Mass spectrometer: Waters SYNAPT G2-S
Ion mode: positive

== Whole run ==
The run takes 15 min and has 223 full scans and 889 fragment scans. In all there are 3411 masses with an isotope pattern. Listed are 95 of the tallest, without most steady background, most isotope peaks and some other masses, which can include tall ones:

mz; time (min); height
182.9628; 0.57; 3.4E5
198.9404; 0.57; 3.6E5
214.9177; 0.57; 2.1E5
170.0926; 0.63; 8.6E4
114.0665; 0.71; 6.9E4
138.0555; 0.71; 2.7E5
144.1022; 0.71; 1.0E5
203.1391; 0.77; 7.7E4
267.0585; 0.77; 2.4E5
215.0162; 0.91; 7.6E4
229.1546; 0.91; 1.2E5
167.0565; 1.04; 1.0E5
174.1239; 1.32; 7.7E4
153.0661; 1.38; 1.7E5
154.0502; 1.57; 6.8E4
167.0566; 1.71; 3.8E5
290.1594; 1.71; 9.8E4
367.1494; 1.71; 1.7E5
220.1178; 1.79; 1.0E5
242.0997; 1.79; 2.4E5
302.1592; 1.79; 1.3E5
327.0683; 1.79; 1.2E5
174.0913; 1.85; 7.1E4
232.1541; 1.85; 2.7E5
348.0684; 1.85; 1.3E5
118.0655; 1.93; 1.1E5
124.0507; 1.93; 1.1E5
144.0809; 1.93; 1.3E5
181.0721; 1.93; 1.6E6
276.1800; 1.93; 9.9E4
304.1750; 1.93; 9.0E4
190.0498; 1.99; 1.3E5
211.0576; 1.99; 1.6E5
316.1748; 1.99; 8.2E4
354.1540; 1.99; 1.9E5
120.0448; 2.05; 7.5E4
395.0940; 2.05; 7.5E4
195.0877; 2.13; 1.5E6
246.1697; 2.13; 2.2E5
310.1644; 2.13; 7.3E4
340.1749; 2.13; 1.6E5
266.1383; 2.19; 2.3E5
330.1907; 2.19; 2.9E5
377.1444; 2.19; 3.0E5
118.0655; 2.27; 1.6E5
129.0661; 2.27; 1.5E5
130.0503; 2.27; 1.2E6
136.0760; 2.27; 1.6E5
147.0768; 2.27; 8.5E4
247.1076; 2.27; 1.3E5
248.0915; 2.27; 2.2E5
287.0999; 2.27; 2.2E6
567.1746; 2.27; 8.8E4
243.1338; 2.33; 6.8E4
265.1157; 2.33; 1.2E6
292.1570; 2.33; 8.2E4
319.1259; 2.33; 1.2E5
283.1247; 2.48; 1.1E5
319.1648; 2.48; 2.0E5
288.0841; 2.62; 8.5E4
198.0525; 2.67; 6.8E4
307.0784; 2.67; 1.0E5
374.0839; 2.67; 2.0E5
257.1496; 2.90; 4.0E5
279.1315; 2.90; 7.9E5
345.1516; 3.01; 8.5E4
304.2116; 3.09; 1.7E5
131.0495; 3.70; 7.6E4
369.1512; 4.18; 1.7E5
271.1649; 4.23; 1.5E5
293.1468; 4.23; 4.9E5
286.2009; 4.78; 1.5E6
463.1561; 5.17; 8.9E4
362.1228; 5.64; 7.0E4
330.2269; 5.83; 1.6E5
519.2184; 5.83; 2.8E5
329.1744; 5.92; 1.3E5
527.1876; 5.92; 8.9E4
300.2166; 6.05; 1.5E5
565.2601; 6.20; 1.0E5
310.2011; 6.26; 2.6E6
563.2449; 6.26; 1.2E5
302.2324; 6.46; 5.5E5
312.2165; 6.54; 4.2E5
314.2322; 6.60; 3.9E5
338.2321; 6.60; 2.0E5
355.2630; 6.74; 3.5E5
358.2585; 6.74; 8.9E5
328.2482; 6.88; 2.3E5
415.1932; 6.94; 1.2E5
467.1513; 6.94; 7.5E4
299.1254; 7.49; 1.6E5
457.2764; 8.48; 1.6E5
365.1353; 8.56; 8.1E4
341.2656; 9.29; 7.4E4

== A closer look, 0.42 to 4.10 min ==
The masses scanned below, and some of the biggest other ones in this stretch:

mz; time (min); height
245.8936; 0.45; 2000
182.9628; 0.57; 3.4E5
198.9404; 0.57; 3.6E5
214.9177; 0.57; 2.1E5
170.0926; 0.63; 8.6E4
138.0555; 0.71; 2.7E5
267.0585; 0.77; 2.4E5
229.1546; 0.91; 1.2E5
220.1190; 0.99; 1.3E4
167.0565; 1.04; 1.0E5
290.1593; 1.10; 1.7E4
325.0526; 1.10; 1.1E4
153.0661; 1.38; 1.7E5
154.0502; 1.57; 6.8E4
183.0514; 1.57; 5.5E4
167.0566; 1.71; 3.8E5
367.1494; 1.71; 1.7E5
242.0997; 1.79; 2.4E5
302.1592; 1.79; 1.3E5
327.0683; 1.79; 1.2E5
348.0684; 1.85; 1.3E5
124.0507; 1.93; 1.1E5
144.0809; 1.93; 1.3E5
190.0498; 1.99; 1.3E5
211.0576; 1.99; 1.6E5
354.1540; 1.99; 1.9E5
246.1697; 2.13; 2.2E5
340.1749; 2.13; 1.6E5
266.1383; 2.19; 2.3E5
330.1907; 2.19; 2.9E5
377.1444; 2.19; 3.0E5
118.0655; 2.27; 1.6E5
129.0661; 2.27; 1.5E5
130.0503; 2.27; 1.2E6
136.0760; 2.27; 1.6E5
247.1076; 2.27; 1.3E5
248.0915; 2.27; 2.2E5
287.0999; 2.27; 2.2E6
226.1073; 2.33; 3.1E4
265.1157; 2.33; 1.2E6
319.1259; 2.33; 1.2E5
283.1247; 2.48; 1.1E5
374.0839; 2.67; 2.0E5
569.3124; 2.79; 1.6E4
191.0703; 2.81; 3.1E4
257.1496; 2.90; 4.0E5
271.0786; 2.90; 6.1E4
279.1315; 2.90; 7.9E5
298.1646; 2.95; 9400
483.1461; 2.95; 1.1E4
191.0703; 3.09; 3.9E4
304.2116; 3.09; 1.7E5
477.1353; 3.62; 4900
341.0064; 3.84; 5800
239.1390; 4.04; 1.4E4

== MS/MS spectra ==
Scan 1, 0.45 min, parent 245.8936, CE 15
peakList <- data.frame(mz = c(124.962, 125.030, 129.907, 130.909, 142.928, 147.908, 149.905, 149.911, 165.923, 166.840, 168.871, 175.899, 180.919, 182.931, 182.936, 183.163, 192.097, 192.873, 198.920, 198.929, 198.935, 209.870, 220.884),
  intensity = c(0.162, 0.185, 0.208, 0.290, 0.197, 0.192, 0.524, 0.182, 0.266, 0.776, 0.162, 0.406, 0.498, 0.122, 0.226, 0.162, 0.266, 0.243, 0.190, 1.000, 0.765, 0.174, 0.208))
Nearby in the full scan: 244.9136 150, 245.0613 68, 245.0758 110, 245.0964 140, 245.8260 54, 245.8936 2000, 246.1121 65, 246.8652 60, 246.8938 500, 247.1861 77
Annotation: Reads as inorganic or metal-containing ion. A better scan would help confirm this. Estimated probability 0.78.

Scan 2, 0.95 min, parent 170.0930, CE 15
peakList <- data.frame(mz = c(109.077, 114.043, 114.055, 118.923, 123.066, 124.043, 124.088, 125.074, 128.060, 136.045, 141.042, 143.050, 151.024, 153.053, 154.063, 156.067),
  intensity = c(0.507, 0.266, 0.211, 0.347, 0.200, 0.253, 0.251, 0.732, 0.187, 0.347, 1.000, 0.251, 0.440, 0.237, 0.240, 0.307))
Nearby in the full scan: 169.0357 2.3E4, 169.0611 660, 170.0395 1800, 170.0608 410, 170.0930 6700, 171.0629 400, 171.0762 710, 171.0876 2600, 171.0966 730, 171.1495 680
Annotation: Composition C7H12N3O2+; not identified further. A better scan would help confirm this. Some main peaks are unassigned, so the spectrum may be mixed.

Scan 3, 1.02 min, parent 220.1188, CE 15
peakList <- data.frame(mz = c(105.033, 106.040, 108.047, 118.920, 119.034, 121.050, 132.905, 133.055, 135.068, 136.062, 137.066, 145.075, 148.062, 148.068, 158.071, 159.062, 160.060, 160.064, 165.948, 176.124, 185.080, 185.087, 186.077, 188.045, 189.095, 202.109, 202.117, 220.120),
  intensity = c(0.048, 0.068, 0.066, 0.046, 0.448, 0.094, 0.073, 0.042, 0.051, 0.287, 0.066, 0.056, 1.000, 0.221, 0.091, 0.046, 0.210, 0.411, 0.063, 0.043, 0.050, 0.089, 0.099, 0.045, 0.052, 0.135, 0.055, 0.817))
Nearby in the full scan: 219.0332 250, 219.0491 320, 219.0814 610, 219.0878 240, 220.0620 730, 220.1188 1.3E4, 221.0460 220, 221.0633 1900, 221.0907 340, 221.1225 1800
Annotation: Composition C10H14N5O+; not identified further. Estimated probability 0.93. Likely class: Imidazopyrimidines.
Annotated peaks:
- 105.033 C7H5O+
- 106.040 C5H4N3+
- 119.034 C5H3N4+
- 121.050 C5H5N4+
- 136.062 C5H6N5+
- 145.075 C9H9N2+
- 148.062 C6H6N5+
- 158.071 C9H8N3+
- 186.077 C9H8N5+
- 202.109 C10H12N5+
- 220.120 precursor
Ranked candidates for C10H13N5O [M+H]+:
- 0.35 Zeatin, CC(=CCNc1nc[nH]c2ncnc1-2)CO
- 0.65 other

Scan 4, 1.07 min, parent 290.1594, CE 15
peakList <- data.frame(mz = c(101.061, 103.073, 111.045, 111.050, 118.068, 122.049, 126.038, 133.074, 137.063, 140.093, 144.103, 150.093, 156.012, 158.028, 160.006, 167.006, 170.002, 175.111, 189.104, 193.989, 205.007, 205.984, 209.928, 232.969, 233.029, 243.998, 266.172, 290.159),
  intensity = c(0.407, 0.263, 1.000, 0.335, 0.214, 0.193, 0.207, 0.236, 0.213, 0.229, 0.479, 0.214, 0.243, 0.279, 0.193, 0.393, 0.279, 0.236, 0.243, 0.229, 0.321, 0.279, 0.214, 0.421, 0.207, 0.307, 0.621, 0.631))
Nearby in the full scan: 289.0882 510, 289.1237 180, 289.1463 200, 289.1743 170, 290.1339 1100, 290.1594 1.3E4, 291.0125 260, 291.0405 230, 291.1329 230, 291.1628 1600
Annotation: Losses from the precursor: C6H10O4 to 144.103. Small ions: 144.103 C7H14NO2+, 101.061 C5H9O2+. No confident formula. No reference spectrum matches.

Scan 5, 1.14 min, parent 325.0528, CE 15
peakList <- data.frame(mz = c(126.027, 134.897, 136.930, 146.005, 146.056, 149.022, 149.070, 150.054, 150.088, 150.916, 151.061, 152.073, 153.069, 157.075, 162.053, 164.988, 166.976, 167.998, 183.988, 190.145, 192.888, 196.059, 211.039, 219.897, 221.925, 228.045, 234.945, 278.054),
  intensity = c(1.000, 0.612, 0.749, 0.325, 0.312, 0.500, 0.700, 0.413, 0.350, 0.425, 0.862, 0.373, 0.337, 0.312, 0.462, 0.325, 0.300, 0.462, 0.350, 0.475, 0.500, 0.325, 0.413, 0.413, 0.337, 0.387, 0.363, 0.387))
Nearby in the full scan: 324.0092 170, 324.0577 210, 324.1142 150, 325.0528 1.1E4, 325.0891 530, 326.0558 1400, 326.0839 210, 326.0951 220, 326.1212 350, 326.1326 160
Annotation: Losses from the precursor: C6H8O6 to 149.022. No confident formula. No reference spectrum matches.

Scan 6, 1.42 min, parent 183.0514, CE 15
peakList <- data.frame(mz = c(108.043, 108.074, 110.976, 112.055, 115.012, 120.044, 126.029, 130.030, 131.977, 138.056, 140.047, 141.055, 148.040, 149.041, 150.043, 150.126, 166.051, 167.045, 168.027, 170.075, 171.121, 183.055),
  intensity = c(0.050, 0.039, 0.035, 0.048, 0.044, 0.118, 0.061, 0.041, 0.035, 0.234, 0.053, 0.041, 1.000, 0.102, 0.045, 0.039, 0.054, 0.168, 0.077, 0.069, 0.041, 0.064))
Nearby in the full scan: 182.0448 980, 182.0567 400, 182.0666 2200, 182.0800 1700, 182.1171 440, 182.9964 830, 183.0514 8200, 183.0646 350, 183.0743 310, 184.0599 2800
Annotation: Composition C6H7N4O3+; not identified further. A better scan would help confirm this. Some main peaks are unassigned, so the spectrum may be mixed.

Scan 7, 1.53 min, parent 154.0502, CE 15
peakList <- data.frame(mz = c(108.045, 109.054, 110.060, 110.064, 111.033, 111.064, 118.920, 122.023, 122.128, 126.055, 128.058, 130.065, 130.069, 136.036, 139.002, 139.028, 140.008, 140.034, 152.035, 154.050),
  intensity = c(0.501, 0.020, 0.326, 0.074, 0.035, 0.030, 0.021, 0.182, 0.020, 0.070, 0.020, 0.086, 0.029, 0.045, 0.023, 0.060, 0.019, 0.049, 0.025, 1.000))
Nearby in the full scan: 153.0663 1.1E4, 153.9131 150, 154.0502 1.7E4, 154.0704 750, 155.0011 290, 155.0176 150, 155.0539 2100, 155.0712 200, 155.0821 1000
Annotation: Composition C7H8NO3+; not identified further. Estimated probability 1.00. Likely class: Pyridines and derivatives.
Annotated peaks:
- 108.045 C6H6NO+
- 110.060 C6H8NO+
- 122.023 C6H4NO2+
- 126.055 C6H8NO2+
- 140.034 C6H6NO3+
- 154.050 precursor

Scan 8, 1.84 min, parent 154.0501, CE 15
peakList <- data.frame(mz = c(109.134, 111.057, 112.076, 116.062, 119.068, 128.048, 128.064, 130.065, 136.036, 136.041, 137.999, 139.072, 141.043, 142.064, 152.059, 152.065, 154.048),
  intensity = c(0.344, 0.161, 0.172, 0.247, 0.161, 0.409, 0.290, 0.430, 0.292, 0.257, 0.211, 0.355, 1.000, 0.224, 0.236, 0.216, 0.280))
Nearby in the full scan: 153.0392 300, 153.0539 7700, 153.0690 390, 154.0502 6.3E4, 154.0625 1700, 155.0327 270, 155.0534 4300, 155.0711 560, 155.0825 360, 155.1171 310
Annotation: Ion formula probably C7H8NO3+.

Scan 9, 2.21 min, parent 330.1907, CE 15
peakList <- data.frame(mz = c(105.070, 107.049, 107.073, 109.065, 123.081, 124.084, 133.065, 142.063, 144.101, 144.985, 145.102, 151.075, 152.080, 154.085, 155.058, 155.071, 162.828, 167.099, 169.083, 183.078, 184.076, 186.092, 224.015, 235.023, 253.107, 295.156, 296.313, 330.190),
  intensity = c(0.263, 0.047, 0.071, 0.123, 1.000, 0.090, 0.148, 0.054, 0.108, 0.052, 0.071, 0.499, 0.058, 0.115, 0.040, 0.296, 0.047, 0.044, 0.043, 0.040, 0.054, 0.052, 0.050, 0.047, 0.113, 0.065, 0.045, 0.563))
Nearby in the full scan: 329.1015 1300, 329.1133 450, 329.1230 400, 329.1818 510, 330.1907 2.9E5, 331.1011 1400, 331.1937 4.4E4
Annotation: Composition C16H28NO6+; not identified further. Estimated probability 0.99. Likely class: Fatty Acyls.
Annotated peaks:
- 105.070 C8H9+
- 107.049 C7H7O+
- 109.065 C7H9O+
- 123.081 C8H11O+
- 133.065 C9H9O+
- 145.102 C11H13+
- 151.075 C9H11O2+
- 155.071 C8H11O3+
- 253.107 C13H17O5+
- 295.156 C16H23O5+
- 330.190 precursor

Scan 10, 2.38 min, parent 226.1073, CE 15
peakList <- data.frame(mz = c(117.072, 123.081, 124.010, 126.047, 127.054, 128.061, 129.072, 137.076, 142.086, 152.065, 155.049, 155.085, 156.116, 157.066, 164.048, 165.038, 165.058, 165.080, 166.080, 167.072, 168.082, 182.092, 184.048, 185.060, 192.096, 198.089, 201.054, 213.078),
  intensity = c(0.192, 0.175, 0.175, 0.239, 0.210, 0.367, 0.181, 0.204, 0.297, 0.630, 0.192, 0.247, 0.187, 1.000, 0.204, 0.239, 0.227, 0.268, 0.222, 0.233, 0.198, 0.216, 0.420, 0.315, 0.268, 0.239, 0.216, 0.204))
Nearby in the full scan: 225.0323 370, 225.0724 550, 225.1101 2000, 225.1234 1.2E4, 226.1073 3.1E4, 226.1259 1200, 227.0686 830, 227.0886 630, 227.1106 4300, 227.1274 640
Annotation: Ion formula probably C11H16NO4+. This ion alone may not settle the call. Some main peaks are unassigned, so the spectrum may be mixed.

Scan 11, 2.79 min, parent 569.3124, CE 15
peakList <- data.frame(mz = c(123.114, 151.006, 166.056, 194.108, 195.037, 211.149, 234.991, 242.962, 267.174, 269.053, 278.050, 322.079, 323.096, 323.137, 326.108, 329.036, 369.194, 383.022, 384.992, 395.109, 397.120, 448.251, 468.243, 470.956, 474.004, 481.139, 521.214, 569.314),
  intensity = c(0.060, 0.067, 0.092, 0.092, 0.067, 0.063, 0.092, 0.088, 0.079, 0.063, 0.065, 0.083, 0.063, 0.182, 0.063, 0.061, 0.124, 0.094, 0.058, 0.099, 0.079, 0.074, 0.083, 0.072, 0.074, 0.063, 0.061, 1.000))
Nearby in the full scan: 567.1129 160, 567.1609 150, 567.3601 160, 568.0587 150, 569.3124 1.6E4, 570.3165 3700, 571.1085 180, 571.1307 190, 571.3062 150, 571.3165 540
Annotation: Ion formula probably C24H50NaO13+. This ion alone may not settle the call.

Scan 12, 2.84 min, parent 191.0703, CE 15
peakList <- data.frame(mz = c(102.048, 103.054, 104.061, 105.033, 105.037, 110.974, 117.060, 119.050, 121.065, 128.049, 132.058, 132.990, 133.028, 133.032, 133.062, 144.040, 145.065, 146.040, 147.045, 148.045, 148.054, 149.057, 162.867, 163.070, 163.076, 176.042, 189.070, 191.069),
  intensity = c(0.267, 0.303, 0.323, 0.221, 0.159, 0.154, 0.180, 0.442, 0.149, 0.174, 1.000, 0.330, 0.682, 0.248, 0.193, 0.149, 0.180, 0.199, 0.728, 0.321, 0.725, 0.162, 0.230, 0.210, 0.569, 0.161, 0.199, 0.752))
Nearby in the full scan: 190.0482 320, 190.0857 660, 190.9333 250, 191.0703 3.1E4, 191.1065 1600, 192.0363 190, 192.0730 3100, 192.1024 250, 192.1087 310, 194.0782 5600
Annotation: Composition C11H11O3+; not identified further.

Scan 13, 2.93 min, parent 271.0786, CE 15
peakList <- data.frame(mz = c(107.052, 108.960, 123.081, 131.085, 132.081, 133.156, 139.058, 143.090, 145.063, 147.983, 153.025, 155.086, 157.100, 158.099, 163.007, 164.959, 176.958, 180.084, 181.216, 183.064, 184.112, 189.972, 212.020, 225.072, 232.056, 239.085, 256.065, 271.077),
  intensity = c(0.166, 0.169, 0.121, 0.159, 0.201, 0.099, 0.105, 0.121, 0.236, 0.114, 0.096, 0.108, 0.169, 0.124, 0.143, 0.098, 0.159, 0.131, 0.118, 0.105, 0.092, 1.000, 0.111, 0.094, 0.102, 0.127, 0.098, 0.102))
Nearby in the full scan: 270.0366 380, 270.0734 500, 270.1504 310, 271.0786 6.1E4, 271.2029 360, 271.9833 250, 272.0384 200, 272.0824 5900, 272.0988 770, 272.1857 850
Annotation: Ion formula probably C15H12NO4+. What was isolated is the M+1 isotope of that ion.

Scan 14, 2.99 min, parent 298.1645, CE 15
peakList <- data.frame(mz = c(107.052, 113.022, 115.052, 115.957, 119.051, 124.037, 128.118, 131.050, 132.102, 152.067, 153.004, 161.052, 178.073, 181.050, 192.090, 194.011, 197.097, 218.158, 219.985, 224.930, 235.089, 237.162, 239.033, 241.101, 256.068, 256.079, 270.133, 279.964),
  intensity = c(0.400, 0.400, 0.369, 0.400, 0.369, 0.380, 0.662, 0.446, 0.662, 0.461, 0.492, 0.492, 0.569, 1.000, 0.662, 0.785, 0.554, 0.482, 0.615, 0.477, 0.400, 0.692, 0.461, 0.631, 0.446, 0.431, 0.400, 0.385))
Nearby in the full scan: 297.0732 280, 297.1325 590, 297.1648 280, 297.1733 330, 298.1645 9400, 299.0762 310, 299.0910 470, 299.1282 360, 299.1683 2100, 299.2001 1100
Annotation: Ion formula probably C15H24NO5+. A better scan would help confirm this. Some main peaks are unassigned, so the spectrum may be mixed.

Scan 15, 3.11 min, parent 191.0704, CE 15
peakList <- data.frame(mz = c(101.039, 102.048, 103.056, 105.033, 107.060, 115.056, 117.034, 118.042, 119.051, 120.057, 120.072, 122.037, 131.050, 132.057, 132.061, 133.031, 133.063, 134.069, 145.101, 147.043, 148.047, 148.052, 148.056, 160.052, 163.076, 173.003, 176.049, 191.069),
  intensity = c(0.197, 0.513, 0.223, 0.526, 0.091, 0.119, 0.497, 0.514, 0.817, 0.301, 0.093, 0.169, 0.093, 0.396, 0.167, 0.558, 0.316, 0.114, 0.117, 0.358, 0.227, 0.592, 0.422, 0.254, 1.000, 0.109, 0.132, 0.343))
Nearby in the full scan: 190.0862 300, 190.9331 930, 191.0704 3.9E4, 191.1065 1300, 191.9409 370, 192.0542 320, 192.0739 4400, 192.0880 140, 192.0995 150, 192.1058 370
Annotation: Composition C11H11O3+; not identified further. Estimated probability 1.00.
Annotated peaks:
- 101.039 C8H5+
- 105.033 C7H5O+
- 117.034 C8H5O+
- 119.051 C8H7O+
- 131.050 C9H7O+
- 147.043 C9H7O2+
- 163.076 C10H11O2+
- 191.069 precursor

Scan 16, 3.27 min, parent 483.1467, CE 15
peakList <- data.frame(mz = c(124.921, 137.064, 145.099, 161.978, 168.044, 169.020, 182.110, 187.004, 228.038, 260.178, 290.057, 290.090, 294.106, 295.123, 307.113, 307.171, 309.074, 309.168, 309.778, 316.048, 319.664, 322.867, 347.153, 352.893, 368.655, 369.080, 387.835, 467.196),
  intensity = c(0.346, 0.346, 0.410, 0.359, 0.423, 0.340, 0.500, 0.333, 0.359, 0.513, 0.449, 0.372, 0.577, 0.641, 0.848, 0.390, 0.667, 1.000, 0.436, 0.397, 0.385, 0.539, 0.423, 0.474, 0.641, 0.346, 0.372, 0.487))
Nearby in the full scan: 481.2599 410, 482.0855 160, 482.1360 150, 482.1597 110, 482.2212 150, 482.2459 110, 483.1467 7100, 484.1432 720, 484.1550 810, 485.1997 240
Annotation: Ion formula probably C20H28NaO12+. A better scan would help confirm this. Some main peaks are unassigned, so the spectrum may be mixed.

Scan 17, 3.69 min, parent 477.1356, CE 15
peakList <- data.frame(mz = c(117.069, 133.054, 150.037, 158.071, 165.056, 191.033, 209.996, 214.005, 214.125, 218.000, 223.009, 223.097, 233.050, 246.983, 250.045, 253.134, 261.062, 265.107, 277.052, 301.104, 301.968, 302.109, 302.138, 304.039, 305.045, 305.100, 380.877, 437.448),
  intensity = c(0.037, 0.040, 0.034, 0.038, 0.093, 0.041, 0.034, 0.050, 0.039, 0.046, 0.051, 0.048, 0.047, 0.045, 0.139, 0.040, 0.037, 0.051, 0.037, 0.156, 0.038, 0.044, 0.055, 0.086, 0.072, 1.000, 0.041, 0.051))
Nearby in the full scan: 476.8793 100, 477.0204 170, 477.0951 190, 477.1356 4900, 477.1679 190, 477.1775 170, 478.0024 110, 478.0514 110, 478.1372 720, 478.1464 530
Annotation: Losses from the precursor: C6H8O6 to 301.104. Tentative formulas, best first: C18H25N2O13+ 0.11. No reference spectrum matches.

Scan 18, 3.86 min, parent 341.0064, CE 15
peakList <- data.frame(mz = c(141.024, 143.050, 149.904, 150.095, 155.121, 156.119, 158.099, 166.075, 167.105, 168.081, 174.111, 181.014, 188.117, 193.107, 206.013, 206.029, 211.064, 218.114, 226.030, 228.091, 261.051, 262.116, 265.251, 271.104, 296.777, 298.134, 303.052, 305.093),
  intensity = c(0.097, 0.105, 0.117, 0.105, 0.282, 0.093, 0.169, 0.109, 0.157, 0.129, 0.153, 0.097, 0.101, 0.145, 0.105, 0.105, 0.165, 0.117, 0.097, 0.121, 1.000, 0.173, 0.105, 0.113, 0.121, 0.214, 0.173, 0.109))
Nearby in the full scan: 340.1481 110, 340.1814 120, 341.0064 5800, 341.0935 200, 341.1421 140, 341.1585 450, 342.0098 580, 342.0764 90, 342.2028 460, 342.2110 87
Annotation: Losses from the precursor: SO3 to 261.051. No confident formula. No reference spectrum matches.

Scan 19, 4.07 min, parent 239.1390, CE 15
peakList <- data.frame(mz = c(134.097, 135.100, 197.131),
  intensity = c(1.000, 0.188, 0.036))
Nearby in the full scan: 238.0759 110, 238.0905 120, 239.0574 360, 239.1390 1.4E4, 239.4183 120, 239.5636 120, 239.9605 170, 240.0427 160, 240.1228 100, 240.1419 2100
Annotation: Ion C12H19N2O3+, likely [M+H]+ of C12H18N2O3; structure open. Estimated probability 0.94. Likely class: Carboxylic acids and derivatives.
Annotated peaks:
- 134.097 C9H12N+
Ranked candidates for C12H18N2O3 [M+H]+:
- 0.21 CC(=O)NC(CCCCn1cccc1)C(=O)O (in silico)
- 0.79 other

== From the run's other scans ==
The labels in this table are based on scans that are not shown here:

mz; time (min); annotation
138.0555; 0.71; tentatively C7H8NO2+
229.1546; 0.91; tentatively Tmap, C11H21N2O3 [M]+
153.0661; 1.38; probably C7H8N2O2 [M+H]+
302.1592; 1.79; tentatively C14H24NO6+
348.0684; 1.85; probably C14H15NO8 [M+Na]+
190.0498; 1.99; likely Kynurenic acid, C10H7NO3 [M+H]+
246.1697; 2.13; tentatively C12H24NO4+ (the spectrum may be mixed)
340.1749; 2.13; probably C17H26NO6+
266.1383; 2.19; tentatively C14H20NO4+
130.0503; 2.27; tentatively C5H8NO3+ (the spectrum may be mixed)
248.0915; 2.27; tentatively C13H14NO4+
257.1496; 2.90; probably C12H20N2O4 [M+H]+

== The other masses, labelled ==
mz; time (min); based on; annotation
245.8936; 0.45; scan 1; probably an inorganic or metal-containing ion
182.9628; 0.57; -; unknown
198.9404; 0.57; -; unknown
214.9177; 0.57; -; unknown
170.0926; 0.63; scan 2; probably C7H12N3O2+ (the spectrum may be mixed)
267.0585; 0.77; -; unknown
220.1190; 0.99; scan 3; C10H14N5O+
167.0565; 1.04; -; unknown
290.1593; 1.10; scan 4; unknown
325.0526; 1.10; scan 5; unknown
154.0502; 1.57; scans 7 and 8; C7H8NO3+
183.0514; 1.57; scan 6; probably C6H7N4O3+ (the spectrum may be mixed)
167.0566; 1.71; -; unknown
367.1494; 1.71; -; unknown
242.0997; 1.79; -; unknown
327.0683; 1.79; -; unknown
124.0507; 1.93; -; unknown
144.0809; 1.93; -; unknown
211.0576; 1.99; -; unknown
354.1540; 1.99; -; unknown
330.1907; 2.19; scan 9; C16H28NO6+
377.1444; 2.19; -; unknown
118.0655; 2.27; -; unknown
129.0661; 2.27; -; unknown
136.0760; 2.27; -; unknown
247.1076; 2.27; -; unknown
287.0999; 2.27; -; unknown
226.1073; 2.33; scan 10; tentatively C11H16NO4+ (the spectrum may be mixed)
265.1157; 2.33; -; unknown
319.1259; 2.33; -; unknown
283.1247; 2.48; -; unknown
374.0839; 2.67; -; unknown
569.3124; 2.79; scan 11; tentatively C24H50NaO13+
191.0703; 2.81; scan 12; probably C11H11O3+
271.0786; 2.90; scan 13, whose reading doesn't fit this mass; unknown
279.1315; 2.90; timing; probably [M+Na]+ of the molecule that gives 257.1496 (C12H20N2O4)
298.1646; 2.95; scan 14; tentatively C15H24NO5+ (the spectrum may be mixed)
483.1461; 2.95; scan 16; tentatively C20H28NaO12+ (the spectrum may be mixed)
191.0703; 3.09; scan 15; C11H11O3+
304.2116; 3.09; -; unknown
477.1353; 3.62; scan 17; unknown
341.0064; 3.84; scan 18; unknown
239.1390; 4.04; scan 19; probably C12H18N2O3 [M+H]+

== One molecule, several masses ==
- At 2.90 min, 2 masses probably come from one molecule, C12H20N2O4: 257.1496 [M+H]+ and 279.1315 [M+Na]+.